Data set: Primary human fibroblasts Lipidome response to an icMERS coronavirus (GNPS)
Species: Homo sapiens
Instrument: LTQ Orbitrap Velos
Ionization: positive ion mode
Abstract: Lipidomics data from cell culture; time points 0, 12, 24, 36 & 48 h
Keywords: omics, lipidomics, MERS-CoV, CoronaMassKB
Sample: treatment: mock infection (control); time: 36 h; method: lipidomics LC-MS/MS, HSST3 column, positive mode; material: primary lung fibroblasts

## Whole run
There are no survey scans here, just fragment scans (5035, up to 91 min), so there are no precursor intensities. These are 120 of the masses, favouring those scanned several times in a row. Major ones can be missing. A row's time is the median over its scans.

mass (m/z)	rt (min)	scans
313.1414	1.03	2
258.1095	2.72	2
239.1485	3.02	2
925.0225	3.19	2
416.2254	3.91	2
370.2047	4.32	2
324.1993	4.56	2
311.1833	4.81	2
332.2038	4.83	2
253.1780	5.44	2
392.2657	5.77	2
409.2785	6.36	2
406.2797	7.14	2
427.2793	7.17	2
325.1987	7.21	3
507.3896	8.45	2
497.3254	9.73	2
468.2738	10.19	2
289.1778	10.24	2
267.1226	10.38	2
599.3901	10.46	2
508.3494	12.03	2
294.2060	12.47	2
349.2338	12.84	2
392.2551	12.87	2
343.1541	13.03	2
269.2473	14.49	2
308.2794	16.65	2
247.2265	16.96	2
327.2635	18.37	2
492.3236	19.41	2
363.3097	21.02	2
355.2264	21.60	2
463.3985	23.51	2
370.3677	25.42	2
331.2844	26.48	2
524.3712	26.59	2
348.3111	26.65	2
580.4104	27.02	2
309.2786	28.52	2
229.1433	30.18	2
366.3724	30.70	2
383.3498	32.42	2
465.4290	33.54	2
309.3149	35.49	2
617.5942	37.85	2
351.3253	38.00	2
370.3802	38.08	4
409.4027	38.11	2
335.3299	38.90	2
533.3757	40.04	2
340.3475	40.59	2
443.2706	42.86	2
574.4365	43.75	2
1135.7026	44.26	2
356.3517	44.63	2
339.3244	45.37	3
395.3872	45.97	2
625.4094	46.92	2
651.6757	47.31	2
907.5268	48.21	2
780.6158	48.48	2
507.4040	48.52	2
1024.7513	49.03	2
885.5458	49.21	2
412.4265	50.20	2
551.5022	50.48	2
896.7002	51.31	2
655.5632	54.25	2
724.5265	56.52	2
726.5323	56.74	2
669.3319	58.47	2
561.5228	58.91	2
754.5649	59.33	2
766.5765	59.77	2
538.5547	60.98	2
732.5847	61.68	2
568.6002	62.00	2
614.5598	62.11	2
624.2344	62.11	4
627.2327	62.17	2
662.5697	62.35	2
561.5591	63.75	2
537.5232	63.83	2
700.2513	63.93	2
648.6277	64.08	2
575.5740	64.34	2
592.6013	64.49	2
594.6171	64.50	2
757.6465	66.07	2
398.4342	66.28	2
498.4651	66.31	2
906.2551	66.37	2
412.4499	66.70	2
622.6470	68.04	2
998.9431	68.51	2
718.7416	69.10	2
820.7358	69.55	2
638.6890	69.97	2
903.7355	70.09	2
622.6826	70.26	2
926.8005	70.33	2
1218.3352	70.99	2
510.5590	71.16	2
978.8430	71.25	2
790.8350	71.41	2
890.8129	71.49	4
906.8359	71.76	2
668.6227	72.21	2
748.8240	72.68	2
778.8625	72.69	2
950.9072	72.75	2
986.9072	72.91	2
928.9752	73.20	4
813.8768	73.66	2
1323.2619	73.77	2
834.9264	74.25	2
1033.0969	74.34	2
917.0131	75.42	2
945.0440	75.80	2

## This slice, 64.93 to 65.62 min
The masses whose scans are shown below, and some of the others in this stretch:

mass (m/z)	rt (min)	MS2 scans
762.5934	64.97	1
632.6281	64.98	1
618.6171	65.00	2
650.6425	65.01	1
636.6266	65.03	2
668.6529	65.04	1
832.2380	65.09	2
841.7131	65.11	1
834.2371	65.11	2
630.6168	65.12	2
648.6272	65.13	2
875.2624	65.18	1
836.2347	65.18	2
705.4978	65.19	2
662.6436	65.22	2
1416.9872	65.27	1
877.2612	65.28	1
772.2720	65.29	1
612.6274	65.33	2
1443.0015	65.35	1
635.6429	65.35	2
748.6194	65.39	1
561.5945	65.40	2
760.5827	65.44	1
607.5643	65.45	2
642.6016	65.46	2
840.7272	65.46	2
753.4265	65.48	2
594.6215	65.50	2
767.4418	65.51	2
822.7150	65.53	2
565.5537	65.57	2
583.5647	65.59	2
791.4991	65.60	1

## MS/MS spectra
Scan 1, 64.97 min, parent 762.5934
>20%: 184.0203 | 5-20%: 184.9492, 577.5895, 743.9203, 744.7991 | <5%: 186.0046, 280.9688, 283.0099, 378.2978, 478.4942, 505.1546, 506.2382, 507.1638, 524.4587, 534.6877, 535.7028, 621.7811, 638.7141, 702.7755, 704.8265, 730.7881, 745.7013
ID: Tentative composition C42H85NO8P+. A better scan would help confirm this.

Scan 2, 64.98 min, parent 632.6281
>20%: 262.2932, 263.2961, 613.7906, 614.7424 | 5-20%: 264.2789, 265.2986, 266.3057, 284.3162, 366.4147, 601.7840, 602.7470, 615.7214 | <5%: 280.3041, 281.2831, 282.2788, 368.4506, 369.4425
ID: Tentative composition C42H82NO2+. A better scan would help confirm this.

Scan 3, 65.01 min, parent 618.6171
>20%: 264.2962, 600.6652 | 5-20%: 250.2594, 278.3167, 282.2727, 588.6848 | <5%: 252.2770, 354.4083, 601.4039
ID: Composition C41H80NO2+; not identified further. A better scan would help confirm this. Some main peaks are unassigned, so the spectrum may be mixed.

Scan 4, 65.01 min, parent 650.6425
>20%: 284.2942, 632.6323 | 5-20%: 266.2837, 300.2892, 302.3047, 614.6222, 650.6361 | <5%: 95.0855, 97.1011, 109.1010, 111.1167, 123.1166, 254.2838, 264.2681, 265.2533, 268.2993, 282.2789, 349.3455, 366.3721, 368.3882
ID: Composition C42H84NO3+; not identified further. (p = 1.00) Likely class: Sphingolipids.

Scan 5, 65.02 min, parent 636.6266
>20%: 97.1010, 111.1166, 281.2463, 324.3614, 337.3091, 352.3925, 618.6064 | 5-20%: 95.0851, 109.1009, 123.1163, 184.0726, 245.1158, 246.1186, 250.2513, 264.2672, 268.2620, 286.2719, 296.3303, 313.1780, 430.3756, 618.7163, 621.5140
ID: [M+H]+ of Cer 41:1;O2, C41H81NO3. (p = 0.90)

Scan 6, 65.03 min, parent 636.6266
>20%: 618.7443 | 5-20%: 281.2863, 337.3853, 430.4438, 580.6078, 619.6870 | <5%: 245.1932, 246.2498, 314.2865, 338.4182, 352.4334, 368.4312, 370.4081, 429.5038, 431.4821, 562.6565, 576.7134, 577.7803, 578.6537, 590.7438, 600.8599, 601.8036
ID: Tentative composition C41H82NO3+.

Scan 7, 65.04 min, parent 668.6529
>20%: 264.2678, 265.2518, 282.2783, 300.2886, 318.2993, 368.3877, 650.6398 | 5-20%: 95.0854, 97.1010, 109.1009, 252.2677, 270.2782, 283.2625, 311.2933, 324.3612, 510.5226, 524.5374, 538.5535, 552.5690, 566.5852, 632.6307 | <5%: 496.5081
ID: Neutral losses: H2O to 650.6398, 2 H2O to 632.6307. Tentatively the lipid Cer 42:0;O3 (C42H85NO4, [M+H]+). (p = 0.69)

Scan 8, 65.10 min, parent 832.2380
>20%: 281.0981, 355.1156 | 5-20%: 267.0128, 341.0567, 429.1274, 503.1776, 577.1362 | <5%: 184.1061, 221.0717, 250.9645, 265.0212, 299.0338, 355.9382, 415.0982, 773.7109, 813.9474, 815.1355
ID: Reads as siloxane background ion. A better scan would help confirm this. (p = 0.93)

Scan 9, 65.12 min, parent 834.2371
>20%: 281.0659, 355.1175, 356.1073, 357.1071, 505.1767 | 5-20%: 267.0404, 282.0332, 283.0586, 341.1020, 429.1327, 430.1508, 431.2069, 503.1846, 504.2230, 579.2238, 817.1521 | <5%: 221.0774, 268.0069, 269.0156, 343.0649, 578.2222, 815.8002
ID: Reads as siloxane background ion. A better scan would help confirm this. (p = 0.93)

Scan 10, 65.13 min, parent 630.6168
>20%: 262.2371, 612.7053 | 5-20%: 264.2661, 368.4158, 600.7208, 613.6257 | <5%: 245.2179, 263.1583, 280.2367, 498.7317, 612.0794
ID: Composition C42H80NO2+; not identified further. A better scan would help confirm this. Some main peaks are unassigned, so the spectrum may be mixed.

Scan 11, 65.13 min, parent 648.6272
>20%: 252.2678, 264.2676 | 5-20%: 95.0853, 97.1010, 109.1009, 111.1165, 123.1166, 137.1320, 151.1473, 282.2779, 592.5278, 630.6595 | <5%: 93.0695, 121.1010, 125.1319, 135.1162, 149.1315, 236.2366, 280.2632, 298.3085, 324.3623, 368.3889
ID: ceramide; Cer 18:1;O2/24:1; C42H81NO3; [M+H]+.

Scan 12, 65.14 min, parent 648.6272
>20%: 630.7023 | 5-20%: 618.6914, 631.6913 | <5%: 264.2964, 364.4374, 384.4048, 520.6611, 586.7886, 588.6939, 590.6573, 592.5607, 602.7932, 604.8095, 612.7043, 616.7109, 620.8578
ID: Composition C42H82NO3+; not identified further. A better scan would help confirm this.

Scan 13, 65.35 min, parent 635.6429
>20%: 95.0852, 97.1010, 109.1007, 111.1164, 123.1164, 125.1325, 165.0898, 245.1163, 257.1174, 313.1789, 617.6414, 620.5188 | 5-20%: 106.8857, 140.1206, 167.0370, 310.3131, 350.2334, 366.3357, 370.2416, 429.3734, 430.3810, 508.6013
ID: By mass alone: 123.1164 C9H15+, 111.1164 C8H15+, 109.1007 C8H13+, 97.1010 C7H13+, 95.0852 C7H11+. Formula: undetermined. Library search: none.

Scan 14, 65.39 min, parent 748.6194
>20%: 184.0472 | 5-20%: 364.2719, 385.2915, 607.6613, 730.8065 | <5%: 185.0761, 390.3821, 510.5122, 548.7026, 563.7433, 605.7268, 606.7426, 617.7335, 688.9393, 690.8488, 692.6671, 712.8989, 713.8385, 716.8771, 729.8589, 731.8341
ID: Tentative composition C42H87NO7P+. Some main peaks are unassigned, so the spectrum may be mixed.

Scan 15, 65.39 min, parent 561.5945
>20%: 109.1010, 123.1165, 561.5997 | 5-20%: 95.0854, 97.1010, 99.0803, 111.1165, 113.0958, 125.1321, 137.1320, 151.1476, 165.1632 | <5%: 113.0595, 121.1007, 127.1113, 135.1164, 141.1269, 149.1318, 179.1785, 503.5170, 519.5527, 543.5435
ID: By mass alone: 123.1165 C9H15+, 111.1165 C8H15+, 109.1010 C8H13+, 97.1010 C7H13+, 95.0854 C7H11+. Ranked ion formulas (unconfirmed): C39H77O+, score 0.38. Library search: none.

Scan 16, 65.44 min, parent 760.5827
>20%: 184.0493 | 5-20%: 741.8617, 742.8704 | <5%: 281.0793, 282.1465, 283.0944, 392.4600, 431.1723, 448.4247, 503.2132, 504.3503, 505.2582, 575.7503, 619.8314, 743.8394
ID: Composition C42H83NO8P+; not identified further. (p = 0.94)

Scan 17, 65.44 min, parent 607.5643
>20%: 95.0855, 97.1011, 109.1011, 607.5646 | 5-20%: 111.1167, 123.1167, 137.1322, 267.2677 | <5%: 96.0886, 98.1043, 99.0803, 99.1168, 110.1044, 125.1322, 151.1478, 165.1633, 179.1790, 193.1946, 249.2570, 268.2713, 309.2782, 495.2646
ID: Composition C39H75O4+; not identified further. (p = 1.00)

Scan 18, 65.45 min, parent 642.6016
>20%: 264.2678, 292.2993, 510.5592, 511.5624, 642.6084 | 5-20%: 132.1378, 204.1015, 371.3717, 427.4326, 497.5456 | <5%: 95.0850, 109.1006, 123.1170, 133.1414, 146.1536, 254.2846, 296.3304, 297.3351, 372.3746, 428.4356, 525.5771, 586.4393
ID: Neutral losses: C5H8O4 to 510.5592. Tentative composition C39H80NO5+. (p = 0.73)

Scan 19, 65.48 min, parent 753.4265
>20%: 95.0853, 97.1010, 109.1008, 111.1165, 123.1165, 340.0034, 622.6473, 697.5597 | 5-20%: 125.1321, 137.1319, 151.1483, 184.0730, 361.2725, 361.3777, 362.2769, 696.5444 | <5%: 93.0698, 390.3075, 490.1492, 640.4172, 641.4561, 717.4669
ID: By mass alone: 123.1165 C9H15+, 111.1165 C8H15+, 109.1008 C8H13+, 97.1010 C7H13+, 95.0853 C7H11+. Formula: undetermined. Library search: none.

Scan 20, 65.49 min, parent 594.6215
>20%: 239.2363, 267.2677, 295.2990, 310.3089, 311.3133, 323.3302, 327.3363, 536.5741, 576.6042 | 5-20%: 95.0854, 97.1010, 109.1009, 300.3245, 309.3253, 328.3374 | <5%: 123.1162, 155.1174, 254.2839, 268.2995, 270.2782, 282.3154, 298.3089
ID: By mass alone: 109.1009 C8H13+, 97.1010 C7H13+, 95.0854 C7H11+. Formula: undetermined. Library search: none.

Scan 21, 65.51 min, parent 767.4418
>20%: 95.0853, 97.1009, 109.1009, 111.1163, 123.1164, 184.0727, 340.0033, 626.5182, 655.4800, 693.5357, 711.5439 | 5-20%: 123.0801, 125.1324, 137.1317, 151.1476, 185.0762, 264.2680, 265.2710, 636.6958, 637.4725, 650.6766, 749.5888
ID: By mass alone: 123.1164 C9H15+, 111.1163 C8H15+, 109.1009 C8H13+, 97.1009 C7H13+, 95.0853 C7H11+. Formula: undetermined. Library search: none.

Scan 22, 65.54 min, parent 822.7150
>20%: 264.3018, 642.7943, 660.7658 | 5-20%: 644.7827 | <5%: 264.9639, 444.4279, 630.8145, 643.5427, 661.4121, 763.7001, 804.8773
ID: Composition C50H96NO7+; not identified further. A better scan would help confirm this. Some main peaks are unassigned, so the spectrum may be mixed.

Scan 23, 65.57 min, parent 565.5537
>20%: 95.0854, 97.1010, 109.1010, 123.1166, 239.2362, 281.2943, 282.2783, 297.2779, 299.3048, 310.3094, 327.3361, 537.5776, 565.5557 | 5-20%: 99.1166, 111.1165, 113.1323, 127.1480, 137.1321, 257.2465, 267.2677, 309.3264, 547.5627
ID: By mass alone: 123.1166 C9H15+, 109.1010 C8H13+, 99.1166 C7H15+, 97.1010 C7H13+, 95.0854 C7H11+. Formula: undetermined. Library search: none.

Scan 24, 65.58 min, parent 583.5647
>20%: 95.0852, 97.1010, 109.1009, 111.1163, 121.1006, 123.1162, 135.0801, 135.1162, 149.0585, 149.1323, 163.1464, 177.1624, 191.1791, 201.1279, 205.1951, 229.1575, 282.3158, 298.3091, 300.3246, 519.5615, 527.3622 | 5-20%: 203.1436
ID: By mass alone: 135.1162 C10H15+, 123.1162 C9H15+, 121.1006 C9H13+, 109.1009 C8H13+, 97.1010 C7H13+. Formula: undetermined. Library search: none.

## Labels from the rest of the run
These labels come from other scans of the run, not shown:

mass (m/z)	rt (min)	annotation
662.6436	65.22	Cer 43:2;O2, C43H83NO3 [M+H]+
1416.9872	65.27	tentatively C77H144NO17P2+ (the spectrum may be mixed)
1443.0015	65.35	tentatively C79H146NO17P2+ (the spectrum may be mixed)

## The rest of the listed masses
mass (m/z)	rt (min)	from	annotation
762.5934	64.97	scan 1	tentatively C42H85NO8P+
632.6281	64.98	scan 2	tentatively C42H82NO2+
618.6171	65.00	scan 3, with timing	probably [M+H-H2O]+ of the molecule that gives 636.6266 (Cer 41:1;O2)
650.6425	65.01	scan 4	C42H84NO3+
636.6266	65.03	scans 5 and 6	Cer 41:1;O2, C41H81NO3 [M+H]+
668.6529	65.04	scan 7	tentatively Cer 42:0;O3, C42H85NO4 [M+H]+
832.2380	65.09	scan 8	probably a siloxane background ion
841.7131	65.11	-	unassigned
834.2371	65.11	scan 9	probably a siloxane background ion
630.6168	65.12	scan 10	probably C42H80NO2+ (the spectrum may be mixed)
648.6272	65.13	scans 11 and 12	Cer 18:1;O2/24:1, C42H81NO3 [M+H]+
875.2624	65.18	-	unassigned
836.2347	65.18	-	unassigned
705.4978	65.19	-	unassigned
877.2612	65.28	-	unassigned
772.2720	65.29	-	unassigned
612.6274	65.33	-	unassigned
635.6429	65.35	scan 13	unassigned
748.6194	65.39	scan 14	tentatively C42H87NO7P+ (the spectrum may be mixed)
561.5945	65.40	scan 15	unassigned
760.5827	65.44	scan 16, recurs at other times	C42H83NO8P+ (perhaps background, or a peak's tail)
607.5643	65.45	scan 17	C39H75O4+
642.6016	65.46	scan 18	tentatively C39H80NO5+
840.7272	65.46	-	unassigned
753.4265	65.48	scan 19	unassigned
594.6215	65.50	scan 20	unassigned
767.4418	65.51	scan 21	unassigned
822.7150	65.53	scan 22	probably C50H96NO7+ (the spectrum may be mixed)
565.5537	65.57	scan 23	unassigned
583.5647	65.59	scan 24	unassigned
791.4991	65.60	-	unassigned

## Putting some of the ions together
- At 65.03 min, 2 masses probably come from one molecule, Cer 41:1;O2 (C41H81NO3): 636.6266 [M+H]+ and 618.6171 [M+H-H2O]+.